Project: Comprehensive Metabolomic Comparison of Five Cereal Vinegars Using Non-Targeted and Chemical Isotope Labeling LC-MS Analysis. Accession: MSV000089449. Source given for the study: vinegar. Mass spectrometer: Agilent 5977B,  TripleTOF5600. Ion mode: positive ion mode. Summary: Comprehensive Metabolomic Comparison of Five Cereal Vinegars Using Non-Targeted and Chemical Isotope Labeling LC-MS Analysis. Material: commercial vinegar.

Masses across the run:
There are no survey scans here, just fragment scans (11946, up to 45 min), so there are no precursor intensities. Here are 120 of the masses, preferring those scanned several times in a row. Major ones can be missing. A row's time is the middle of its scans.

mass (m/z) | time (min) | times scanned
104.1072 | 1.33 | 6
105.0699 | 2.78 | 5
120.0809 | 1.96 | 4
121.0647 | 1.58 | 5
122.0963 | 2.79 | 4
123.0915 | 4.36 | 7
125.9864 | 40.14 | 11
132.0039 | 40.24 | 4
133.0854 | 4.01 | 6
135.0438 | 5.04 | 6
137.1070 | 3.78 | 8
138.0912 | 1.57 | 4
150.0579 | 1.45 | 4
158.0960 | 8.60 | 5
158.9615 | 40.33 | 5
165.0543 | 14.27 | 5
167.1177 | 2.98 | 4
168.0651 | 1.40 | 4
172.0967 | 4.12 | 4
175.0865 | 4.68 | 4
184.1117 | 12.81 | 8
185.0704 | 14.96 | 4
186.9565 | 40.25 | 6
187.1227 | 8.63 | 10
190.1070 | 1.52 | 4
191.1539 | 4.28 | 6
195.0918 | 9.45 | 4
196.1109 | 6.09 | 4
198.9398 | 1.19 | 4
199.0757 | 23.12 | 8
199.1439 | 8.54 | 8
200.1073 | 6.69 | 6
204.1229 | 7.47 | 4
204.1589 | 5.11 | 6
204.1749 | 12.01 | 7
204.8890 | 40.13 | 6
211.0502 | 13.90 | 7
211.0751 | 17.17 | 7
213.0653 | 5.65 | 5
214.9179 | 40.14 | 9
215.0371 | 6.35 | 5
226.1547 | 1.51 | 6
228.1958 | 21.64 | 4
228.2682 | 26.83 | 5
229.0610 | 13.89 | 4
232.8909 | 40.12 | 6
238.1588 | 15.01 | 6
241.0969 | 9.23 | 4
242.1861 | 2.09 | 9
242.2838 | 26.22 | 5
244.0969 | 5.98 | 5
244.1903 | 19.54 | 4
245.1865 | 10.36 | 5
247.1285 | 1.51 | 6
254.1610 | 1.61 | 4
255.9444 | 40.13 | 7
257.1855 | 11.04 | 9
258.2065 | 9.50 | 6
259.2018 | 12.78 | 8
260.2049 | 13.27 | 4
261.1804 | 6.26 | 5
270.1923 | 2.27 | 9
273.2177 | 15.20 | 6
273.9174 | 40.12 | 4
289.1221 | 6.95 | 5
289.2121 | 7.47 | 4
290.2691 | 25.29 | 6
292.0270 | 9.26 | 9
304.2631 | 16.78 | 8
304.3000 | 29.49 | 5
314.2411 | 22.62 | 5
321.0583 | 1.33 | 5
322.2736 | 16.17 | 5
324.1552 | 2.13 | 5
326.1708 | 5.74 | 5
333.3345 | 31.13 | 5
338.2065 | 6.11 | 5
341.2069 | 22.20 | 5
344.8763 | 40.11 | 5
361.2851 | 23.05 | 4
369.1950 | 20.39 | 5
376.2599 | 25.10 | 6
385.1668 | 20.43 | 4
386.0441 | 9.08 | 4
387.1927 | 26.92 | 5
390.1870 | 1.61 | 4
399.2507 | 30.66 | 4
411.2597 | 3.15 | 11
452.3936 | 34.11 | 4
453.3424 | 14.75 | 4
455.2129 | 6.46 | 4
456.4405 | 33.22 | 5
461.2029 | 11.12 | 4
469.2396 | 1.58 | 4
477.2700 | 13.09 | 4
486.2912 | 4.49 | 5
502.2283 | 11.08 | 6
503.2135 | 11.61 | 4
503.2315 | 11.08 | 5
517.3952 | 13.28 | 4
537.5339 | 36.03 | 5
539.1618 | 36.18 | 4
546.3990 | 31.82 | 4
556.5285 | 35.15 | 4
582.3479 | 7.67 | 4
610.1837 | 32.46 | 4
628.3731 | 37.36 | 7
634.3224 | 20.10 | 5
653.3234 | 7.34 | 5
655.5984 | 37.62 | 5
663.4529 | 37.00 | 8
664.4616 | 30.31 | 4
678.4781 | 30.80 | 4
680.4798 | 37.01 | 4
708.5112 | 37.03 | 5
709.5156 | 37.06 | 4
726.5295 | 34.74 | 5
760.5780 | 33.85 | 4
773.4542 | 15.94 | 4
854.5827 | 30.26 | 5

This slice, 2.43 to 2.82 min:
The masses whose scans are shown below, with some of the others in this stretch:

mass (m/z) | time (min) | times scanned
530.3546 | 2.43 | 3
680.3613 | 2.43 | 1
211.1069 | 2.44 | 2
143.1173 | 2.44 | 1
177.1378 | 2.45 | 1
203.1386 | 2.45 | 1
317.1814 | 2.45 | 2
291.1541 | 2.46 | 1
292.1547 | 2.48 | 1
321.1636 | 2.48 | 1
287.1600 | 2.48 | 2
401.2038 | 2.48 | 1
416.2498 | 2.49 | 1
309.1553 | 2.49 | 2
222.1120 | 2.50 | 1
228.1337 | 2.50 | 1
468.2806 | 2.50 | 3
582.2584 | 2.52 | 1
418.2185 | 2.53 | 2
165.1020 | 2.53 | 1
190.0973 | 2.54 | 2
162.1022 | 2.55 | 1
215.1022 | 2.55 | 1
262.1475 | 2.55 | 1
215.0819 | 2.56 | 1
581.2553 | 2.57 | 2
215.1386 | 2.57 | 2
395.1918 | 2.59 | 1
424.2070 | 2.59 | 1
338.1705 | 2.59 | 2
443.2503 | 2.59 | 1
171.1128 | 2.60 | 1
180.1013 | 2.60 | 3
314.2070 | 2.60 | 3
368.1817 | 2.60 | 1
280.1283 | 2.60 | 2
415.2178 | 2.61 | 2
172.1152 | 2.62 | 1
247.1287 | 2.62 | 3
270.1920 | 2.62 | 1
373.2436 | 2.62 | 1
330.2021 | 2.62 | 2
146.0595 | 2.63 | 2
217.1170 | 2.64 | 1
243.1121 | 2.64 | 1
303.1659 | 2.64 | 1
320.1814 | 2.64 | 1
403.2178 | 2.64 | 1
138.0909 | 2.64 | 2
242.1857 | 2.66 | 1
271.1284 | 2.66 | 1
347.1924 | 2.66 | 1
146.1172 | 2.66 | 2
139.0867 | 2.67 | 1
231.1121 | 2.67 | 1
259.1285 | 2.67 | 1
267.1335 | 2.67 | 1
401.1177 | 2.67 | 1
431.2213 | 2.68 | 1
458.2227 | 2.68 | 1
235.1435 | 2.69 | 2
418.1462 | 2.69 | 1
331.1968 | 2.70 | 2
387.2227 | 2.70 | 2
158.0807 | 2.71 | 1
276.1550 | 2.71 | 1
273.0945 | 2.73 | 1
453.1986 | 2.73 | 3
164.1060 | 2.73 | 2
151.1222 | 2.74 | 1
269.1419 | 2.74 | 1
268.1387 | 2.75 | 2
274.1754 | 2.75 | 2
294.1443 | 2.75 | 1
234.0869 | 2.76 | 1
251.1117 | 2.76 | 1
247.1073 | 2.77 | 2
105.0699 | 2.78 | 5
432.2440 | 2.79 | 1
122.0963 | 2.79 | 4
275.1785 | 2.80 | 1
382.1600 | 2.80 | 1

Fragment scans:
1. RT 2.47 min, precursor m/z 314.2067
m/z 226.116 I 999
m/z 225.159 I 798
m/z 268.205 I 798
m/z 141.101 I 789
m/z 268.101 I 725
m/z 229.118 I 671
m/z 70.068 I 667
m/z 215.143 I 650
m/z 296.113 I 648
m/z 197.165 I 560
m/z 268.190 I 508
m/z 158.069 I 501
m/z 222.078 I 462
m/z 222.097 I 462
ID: Tentative composition C15H28N3O4+. This scan alone may not settle the call.

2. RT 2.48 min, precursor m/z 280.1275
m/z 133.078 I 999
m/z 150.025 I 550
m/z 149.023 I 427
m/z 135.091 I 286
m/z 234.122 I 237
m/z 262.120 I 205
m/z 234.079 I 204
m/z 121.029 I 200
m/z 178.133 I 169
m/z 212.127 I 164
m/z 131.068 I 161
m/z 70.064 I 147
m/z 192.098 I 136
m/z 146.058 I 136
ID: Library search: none. No formula scored well. Losses from the precursor: CH2O2 to 234.122.

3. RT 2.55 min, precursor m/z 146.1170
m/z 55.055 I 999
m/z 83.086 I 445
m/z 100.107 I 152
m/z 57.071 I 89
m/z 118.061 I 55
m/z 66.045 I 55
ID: The ion is C7H16NO2+. Confidence 1.00.
Peak formulas, by exact mass:
55.055: C4H7+ (loss of C3H9NO2)
57.071: C4H9+ (loss of C3H7NO2)
83.086: C6H11+ (loss of CH5NO2)

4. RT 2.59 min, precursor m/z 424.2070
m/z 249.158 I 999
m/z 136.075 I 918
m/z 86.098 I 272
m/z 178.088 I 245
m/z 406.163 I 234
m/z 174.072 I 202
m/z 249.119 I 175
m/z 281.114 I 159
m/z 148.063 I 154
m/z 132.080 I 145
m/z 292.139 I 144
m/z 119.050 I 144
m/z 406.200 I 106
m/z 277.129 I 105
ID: Tentatively Tyr-Leu-Glu, CC(C)CC(NC(=O)C(N)Cc1ccc(O)cc1)C(=O)NC(CCC(=O)O)C(=O)O or a related isomer (C20H29N3O7, [M+H]+). Confidence 0.51. Likely class: Polypeptides.
Peak formulas, by exact mass:
119.050: C8H7O+
148.063: C8H8N2O+•
178.088: C10H12NO2+
277.129: C12H21O7+
281.114: C13H17N2O5+
292.139: C12H22NO7+
406.200: C20H28N3O6+ (loss of H2O)

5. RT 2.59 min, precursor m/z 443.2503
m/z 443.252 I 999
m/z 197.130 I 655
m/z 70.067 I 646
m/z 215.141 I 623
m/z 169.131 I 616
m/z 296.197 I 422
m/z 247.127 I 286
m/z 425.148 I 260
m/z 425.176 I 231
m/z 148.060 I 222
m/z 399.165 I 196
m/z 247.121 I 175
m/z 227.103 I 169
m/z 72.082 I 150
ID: Tentative composition C20H35N4O7+. Confidence 0.57.
Peak formulas, by exact mass:
72.082: C4H10N+
148.060: C5H10NO4+
197.130: C10H17N2O2+
215.141: C10H19N2O3+
227.103: C10H15N2O4+
247.121: C14H17NO3+•
296.197: C15H26N3O3+
443.252: precursor

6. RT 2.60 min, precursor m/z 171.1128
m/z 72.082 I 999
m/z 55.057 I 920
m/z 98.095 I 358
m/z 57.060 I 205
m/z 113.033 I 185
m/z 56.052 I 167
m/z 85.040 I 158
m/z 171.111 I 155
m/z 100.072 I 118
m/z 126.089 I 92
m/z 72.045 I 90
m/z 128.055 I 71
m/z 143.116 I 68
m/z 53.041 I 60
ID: The ion is C8H15N2O2+. This scan alone may not settle the call. Much of the strong signal is not assigned to this ion.

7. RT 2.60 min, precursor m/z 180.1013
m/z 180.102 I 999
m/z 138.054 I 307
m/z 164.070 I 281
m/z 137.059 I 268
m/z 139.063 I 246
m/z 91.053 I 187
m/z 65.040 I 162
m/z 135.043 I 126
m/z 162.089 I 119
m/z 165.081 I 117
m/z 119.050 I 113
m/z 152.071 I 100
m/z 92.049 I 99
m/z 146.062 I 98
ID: The ion is C10H14NO2+. This scan alone may not settle the call.

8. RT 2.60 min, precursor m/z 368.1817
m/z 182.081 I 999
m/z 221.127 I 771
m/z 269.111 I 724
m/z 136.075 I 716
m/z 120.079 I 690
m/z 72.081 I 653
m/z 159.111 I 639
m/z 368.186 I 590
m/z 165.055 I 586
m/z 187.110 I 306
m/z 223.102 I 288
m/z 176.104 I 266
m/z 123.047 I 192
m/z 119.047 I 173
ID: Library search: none. No formula scored well. By mass alone: 72.081 C4H10N+.

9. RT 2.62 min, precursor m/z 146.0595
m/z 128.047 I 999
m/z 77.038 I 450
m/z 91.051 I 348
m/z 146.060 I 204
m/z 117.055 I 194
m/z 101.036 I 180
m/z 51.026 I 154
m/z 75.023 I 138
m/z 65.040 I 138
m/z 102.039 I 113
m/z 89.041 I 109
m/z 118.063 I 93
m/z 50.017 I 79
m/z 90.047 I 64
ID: The ion is C9H8NO+. This scan alone may not settle the call.

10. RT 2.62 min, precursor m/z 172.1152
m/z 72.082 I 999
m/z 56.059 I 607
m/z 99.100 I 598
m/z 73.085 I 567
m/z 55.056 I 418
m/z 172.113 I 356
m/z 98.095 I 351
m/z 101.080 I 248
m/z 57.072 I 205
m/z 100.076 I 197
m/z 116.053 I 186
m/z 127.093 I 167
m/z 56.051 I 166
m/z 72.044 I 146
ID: The ion is C8H15N2O2+. The selected precursor is its M+1 isotope peak.

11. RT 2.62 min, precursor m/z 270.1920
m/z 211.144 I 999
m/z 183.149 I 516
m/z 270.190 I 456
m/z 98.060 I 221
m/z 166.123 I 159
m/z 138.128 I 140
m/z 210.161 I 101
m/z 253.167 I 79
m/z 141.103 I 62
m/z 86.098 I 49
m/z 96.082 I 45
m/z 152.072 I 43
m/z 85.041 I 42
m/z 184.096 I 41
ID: C12H24N5O2+; most likely C12H23N5O2 as [M+H]+. No structure assigned. Confidence 0.96. Likely class: Carboxylic acids and derivatives.
Structure candidates for C12H23N5O2 [M+H]+, most likely first:
cyclo(L-Leu-Arg), CC(C)CC1NC(=O)C(CCCNC(=N)N)NC1=O: 0.44
CCC(C)C1NC(=O)C(CCCNC(=N)N)NC1=O (in silico): 0.07
other: 0.49
Peak formulas, by exact mass:
98.060: C5H8NO+
138.128: C9H16N+
141.103: C7H13N2O+
152.072: C8H10NO2+
166.123: C10H16NO+
183.149: C10H19N2O+ (loss of C2H5N3O)
210.161: C11H20N3O+ (loss of CH4N2O)
211.144: C11H19N2O2+ (loss of CH5N3)
253.167: C12H21N4O2+ (loss of NH3)
270.190: precursor

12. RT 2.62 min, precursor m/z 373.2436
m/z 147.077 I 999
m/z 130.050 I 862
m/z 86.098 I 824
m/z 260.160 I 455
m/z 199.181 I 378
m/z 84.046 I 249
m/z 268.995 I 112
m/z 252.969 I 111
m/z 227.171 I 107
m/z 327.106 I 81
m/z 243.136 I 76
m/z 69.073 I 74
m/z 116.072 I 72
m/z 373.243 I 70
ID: C17H33N4O5+; most likely C17H32N4O5 as [M+H]+. No structure assigned. Confidence 0.96. Likely class: Polypeptides.
Structure candidates for C17H32N4O5 [M+H]+, most likely first:
Leu-Leu-Gln, CC(C)CC(N)C(=O)NC(CC(C)C)C(=O)NC(CCC(N)=O)C(=O)O: 0.12
Ile-Ile-Gln, CCC(C)C(N)C(=O)NC(C(=O)NC(CCC(N)=O)C(=O)O)C(C)CC: 0.09
Leu-Ile-Gln, CCC(C)C(NC(=O)C(N)CC(C)C)C(=O)NC(CCC(N)=O)C(=O)O: 0.08
Ile-Leu-Gln, CCC(C)C(N)C(=O)NC(CC(C)C)C(=O)NC(CCC(N)=O)C(=O)O: 0.07
other: 0.64
Peak formulas, by exact mass:
86.098: C5H12N+
116.072: C5H10NO2+
130.050: C5H8NO3+
147.077: C5H11N2O3+
199.181: C11H23N2O+
243.136: C11H19N2O4+
260.160: C11H22N3O4+
373.243: precursor

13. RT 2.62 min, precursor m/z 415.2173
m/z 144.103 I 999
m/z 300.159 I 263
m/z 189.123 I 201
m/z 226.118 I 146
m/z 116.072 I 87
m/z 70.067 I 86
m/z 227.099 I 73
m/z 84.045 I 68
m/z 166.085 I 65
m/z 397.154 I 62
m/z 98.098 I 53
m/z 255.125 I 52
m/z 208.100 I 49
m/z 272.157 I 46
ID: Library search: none. No formula scored well. By mass alone: 144.103 C7H14NO2+, 116.072 C5H10NO2+, 84.045 C4H6NO+.

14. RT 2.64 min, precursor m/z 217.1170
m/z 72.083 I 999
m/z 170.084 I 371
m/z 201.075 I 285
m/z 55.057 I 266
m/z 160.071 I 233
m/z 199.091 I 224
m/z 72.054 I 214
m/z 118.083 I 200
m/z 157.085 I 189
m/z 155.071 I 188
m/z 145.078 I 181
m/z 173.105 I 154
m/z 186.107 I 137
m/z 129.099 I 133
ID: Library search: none. No formula scored well.

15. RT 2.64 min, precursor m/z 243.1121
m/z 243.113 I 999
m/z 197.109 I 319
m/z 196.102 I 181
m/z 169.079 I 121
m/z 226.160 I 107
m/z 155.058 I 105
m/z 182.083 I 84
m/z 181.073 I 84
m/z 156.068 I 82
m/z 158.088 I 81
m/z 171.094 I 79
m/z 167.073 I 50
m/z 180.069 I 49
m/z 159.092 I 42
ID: C14H15N2O2+; most likely C14H14N2O2 as [M+H]+. No structure assigned.

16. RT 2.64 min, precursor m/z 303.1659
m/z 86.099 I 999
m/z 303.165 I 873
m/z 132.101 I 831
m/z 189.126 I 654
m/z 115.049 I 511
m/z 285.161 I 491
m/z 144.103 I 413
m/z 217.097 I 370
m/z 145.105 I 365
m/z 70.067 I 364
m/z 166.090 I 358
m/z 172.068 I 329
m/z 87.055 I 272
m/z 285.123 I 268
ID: Tentative composition C12H23N4O5+.

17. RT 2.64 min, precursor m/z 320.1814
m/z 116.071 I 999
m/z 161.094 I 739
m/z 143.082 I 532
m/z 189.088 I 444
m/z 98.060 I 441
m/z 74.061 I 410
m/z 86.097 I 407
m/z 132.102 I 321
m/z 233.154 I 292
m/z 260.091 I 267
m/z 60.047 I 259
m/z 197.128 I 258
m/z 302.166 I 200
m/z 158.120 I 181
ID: C13H26N3O6+; most likely C13H25N3O6 as [M+H]+. No structure assigned. Confidence 0.96. Likely class: Carboxylic acids and derivatives.
Structure candidates for C13H25N3O6 [M+H]+, most likely first:
Ser-Thr-Ile, CCC(C)C(NC(=O)C(NC(=O)C(N)CO)C(C)O)C(=O)O: 0.10
Ser-Thr-Leu, CC(C)CC(NC(=O)C(NC(=O)C(N)CO)C(C)O)C(=O)O: 0.10
other: 0.80
Peak formulas, by exact mass:
74.061: C3H8NO+
86.097: C5H12N+
98.060: C5H8NO+
116.071: C5H10NO2+
132.102: C6H14NO2+
143.082: C6H11N2O2+
161.094: C9H11N3+•
189.088: C7H13N2O4+
197.128: C10H17N2O2+

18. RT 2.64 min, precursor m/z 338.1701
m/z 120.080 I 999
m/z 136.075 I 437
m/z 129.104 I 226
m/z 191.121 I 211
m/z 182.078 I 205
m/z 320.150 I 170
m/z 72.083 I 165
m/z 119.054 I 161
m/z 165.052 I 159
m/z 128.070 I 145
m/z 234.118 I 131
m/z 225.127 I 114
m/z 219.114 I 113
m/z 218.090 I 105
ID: Tentatively Val-Gly-Tyr, CC(C)C(N)C(=O)NCC(=O)NC(Cc1ccc(O)cc1)C(=O)O or a related isomer (C16H23N3O5, [M+H]+). Confidence 0.55. Likely class: Polypeptides. This scan alone may not settle the call.
Peak formulas, by exact mass:
120.080: C8H10N+
128.070: C6H10NO2+
165.052: C4H9N2O5+
182.078: C4H12N3O5+
219.114: C12H15N2O2+
225.127: C14H15N3+•

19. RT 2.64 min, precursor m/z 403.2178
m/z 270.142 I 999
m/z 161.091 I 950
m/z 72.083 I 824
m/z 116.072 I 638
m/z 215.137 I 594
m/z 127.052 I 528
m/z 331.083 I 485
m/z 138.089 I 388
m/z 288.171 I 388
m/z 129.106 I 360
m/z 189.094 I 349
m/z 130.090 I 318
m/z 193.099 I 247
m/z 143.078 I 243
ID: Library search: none. No formula scored well.

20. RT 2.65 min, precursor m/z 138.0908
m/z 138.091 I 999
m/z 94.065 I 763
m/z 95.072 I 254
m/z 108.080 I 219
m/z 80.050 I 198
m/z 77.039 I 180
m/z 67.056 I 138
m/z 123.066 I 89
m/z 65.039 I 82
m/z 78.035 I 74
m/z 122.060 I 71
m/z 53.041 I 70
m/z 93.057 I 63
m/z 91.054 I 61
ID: The ion is C8H12NO+. Confidence 1.00.
Peak formulas, by exact mass:
65.039: C5H5+ (loss of C3H7NO)
77.039: C6H5+ (loss of C2H7NO)
80.050: C5H6N+ (loss of C3H6O)
91.054: C7H7+ (loss of CH5NO)
94.065: C6H8N+ (loss of C2H4O)
108.080: C7H10N+ (loss of CH2O)
122.060: C7H8NO+ (loss of CH4)
138.091: precursor

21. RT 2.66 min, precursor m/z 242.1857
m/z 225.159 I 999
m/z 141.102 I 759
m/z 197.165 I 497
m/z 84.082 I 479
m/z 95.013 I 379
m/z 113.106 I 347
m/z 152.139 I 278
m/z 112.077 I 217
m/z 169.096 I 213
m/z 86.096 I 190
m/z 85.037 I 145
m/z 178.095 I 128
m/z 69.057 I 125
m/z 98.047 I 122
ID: The ion is C12H24N3O2+. Confidence 0.98.
Structure candidates for C12H23N3O2 [M+H]+, most likely first:
3-(4-aminobutyl)-6-(2-methylpropyl)piperazine-2,5-dione, CC(C)CC1NC(=O)C(CCCCN)NC1=O: 0.22
3-(4-aminobutyl)-6-[(2S)-butan-2-yl]piperazine-2,5-dione, CCC(C)C1NC(=O)C(CCCCN)NC1=O (in silico): 0.12
other: 0.66
Peak formulas, by exact mass:
84.082: C5H10N+
86.096: C5H12N+
95.013: C5H3O2+
112.077: C6H10NO+
141.102: C7H13N2O+
197.165: C11H21N2O+ (loss of CH3NO)
225.159: C12H21N2O2+ (loss of NH3)

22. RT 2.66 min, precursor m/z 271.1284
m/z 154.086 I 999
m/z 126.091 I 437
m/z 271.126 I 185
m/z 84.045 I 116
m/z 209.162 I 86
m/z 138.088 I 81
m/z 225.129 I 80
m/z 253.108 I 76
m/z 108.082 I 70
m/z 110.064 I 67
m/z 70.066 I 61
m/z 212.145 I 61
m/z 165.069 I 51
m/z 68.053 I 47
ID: C12H19N2O5+; most likely C12H18N2O5 as [M+H]+. No structure assigned. Confidence 0.81.
Structure candidates for C12H18N2O5 [M+H]+, most likely first:
Bacilysin, CC(N)C(=O)NC(CC1CCC(=O)C2OC12)C(=O)O: 0.18
other: 0.82
Peak formulas, by exact mass:
70.066: C4H8N+
84.045: C4H6NO+
108.082: C7H10N+
126.091: C7H12NO+
154.086: C8H12NO2+
271.126: precursor

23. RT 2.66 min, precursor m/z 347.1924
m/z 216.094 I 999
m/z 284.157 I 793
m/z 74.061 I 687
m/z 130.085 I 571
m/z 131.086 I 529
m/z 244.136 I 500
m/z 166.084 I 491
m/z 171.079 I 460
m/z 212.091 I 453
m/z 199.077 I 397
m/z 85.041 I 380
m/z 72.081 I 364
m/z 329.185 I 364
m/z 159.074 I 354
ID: C14H27N4O6+; most likely C14H26N4O6 as [M+H]+. No structure assigned. This scan alone may not settle the call. Confidence 0.88.
Peak formulas, by exact mass:
72.081: C4H10N+
74.061: C3H8NO+
85.041: C3H5N2O+
131.086: C10H11+
171.079: C10H9N3+•
329.185: C14H25N4O5+ (loss of H2O)

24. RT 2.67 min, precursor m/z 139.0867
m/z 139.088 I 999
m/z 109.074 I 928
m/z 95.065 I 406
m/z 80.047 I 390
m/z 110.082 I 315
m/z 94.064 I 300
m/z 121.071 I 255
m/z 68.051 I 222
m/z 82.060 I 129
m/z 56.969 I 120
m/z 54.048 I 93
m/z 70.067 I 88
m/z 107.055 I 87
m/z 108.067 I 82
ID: C7H11N2O+; most likely C7H10N2O as [M+H]+. No structure assigned.

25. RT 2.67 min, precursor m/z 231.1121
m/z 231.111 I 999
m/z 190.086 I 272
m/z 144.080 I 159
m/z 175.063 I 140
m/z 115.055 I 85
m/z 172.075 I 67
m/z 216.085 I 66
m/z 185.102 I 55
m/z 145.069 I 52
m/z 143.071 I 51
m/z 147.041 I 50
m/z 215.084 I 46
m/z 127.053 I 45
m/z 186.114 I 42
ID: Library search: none. Formula candidates: C13H15N2O2+ 0.79. Assuming C13H15N2O2+: fragments: 190.086 C11H12NO2+, 172.075 C11H10NO+, 144.080 C10H10N+, 115.055 C9H7+.

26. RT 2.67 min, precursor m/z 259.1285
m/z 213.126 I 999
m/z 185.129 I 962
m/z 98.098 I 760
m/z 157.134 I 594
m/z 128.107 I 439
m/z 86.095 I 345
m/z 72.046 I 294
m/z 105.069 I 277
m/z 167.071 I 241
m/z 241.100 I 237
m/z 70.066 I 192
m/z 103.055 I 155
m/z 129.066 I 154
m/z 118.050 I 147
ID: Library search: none. No formula scored well. Losses from the precursor: C2H2O3 to 185.129. By mass alone: 129.066 C5H9N2O2+, 118.050 C4H8NO3+, 103.055 C8H7+, 98.098 C6H12N+, 70.066 C4H8N+.

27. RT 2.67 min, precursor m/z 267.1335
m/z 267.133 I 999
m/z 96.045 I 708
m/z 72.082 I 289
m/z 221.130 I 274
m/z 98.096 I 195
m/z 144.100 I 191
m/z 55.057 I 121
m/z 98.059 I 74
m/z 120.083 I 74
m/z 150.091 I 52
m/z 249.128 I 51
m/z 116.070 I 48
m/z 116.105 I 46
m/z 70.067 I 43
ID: C13H19N2O4+; most likely C13H18N2O4 as [M+H]+. No structure assigned. Confidence 0.78.
Peak formulas, by exact mass:
72.082: C4H10N+
96.045: C5H6NO+
98.059: C5H8NO+
98.096: C6H12N+
150.091: C9H12NO+
221.130: C12H17N2O2+ (loss of CH2O2)
267.133: precursor

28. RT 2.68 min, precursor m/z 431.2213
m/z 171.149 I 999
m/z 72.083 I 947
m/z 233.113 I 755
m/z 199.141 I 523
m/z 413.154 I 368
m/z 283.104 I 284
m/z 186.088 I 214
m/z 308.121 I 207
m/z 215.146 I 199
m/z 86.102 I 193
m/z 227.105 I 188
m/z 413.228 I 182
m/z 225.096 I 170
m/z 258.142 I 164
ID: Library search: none. No formula scored well.

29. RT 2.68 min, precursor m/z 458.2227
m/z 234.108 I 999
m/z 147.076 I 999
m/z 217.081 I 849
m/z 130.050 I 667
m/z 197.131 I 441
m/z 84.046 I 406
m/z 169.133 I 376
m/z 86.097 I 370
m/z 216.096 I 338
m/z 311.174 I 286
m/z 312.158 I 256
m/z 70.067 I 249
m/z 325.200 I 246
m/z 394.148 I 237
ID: C19H32N5O8+; most likely C19H31N5O8 as [M+H]+. No structure assigned. This scan alone may not settle the call. Confidence 0.85.
Peak formulas, by exact mass:
84.046: C4H6NO+
86.097: C5H12N+
130.050: C5H8NO3+
147.076: C5H11N2O3+
169.133: C9H17N2O+
234.108: C8H16N3O5+
394.148: C17H22N4O7+•

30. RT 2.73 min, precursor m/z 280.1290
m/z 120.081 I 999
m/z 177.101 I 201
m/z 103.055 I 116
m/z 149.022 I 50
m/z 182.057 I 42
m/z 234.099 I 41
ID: C13H18N3O4+; most likely C13H17N3O4 as [M+H]+. No structure assigned. Confidence 0.98.
Structure candidates for C13H17N3O4 [M+H]+, most likely first:
Gly-Phe-Gly, NCC(=O)NC(Cc1ccccc1)C(=O)NCC(=O)O: 0.26
other: 0.74
Peak formulas, by exact mass:
103.055: C8H7+
120.081: C8H10N+
182.057: C7H8N3O3+ (loss of C6H10O)

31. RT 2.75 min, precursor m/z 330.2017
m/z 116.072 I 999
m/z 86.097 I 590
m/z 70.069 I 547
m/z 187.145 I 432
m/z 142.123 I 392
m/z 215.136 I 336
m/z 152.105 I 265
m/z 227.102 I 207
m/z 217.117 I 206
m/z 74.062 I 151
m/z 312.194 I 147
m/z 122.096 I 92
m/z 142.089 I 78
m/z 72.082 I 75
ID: Tentatively Ile-Thr-Pro, CCC(C)C(N)C(=O)NC(C(=O)N1CCCC1C(=O)O)C(C)O or a related isomer (C15H27N3O5, [M+H]+). Confidence 0.52. Likely class: Carboxylic acids and derivatives.
Structure candidates for C15H27N3O5 [M+H]+, most likely first:
Ile-Thr-Pro, CCC(C)C(N)C(=O)NC(C(=O)N1CCCC1C(=O)O)C(C)O: 0.25
Leu-Thr-Pro, CC(C)CC(N)C(=O)NC(C(=O)N1CCCC1C(=O)O)C(C)O: 0.13
other: 0.62
Peak formulas, by exact mass:
72.082: C4H10N+
86.097: C5H12N+
116.072: C5H10NO2+
122.096: C8H12N+
142.123: C8H16NO+
187.145: C9H19N2O2+
227.102: C10H15N2O4+
312.194: C15H26N3O4+ (loss of H2O)

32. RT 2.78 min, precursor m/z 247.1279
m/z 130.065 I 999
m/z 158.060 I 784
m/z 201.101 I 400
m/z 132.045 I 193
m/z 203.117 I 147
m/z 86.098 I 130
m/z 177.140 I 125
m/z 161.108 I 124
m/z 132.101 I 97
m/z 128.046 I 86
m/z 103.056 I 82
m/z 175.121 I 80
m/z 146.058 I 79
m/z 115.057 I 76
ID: Tentative composition C10H19N2O5+. This scan alone may not settle the call. Confidence 0.68.
Structure candidates for C10H18N2O5 [M+H]+, most likely first:
beta-Aspartylleucine, CC(C)CC(NC(=O)CC(N)C(=O)O)C(=O)O: 0.27
other: 0.73
Peak formulas, by exact mass:
103.056: C8H7+
130.065: C9H8N+
132.045: C8H6NO+
132.101: C6H14NO2+
158.060: C10H8NO+

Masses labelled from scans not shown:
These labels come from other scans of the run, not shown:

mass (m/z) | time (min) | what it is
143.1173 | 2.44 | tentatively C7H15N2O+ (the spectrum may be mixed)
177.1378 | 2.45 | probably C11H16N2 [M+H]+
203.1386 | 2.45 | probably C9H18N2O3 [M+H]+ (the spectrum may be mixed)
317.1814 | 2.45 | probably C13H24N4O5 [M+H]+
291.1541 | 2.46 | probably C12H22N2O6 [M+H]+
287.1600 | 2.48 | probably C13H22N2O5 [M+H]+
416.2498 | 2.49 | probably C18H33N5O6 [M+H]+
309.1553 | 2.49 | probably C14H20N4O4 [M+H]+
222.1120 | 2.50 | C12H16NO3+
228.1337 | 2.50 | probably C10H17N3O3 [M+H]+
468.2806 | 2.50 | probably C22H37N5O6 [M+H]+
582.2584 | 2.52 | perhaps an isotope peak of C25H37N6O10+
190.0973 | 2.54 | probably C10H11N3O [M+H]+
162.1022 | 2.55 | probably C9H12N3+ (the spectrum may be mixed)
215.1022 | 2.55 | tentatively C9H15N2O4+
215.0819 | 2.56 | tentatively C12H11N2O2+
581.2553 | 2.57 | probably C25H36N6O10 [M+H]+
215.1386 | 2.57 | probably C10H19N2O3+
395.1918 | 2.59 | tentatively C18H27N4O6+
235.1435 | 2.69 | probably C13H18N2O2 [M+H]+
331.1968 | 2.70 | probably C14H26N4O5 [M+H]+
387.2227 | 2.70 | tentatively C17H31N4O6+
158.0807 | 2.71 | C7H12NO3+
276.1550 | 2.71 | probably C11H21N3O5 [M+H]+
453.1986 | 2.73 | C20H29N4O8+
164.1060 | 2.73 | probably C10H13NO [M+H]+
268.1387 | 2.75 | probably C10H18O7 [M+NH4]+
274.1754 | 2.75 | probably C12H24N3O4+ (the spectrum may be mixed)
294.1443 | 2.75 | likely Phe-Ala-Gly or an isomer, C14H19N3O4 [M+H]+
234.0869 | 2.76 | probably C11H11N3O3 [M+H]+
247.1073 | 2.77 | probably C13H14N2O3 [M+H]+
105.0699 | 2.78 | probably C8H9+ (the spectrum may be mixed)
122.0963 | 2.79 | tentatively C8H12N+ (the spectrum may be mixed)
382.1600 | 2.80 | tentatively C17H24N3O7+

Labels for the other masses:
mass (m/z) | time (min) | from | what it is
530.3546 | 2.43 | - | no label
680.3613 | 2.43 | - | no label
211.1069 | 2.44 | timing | probably [M+H-NH3]+ of the molecule that gives 228.1337 (C10H17N3O3)
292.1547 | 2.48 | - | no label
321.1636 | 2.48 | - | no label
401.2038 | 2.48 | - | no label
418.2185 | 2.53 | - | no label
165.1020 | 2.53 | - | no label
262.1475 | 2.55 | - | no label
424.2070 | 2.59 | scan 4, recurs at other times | tentatively Tyr-Leu-Glu or an isomer, C20H29N3O7 [M+H]+ (perhaps background, or a peak's tail)
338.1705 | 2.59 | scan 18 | tentatively Val-Gly-Tyr or an isomer, C16H23N3O5 [M+H]+
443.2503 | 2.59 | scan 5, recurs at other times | tentatively C20H35N4O7+ (perhaps background, or a peak's tail)
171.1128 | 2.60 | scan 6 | probably C8H15N2O2+ (the spectrum may be mixed)
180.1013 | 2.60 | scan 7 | probably C10H14NO2+
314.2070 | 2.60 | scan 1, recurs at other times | tentatively C15H28N3O4+ (perhaps background, or a peak's tail)
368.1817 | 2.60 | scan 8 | no label
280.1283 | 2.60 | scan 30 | probably C13H17N3O4 [M+H]+
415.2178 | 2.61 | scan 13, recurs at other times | no label (perhaps background, or a peak's tail)
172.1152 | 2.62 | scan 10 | perhaps an isotope peak of C8H15N2O2+
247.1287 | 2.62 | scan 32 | tentatively C10H19N2O5+
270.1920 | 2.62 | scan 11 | probably C12H23N5O2 [M+H]+
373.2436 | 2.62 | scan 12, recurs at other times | probably C17H32N4O5 [M+H]+ (perhaps background, or a peak's tail)
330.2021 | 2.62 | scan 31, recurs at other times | tentatively Ile-Thr-Pro or an isomer, C15H27N3O5 [M+H]+ (perhaps background, or a peak's tail)
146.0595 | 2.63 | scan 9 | probably C9H8NO+
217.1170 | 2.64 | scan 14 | no label
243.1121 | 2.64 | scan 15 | probably C14H14N2O2 [M+H]+
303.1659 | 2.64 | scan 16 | tentatively C12H23N4O5+
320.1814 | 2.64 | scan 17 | probably C13H25N3O6 [M+H]+
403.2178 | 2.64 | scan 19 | no label
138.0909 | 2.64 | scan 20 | C8H12NO+
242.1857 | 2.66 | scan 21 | C12H24N3O2+
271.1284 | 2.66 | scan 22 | probably C12H18N2O5 [M+H]+
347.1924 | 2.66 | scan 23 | probably C14H26N4O6 [M+H]+
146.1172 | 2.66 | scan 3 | C7H16NO2+
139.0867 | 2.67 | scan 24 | probably C7H10N2O [M+H]+
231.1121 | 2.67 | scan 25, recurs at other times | no label (perhaps background, or a peak's tail)
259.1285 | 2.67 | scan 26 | no label
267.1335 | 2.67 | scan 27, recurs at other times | probably C13H18N2O4 [M+H]+ (perhaps background, or a peak's tail)
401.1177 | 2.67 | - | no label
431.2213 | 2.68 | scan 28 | no label
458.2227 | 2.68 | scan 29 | probably C19H31N5O8 [M+H]+
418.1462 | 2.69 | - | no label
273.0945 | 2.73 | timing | probably [M+Na]+ of the molecule that gives 268.1387 (C10H18O7)
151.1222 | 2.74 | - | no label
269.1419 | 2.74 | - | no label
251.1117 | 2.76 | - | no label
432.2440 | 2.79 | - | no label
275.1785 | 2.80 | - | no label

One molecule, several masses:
- At 2.50 min, 2 masses probably come from one molecule, C10H17N3O3: 228.1337 [M+H]+ and 211.1069 [M+H-NH3]+.
- At 2.75 min, 2 masses probably come from one molecule, C10H18O7: 268.1387 [M+NH4]+ and 273.0945 [M+Na]+.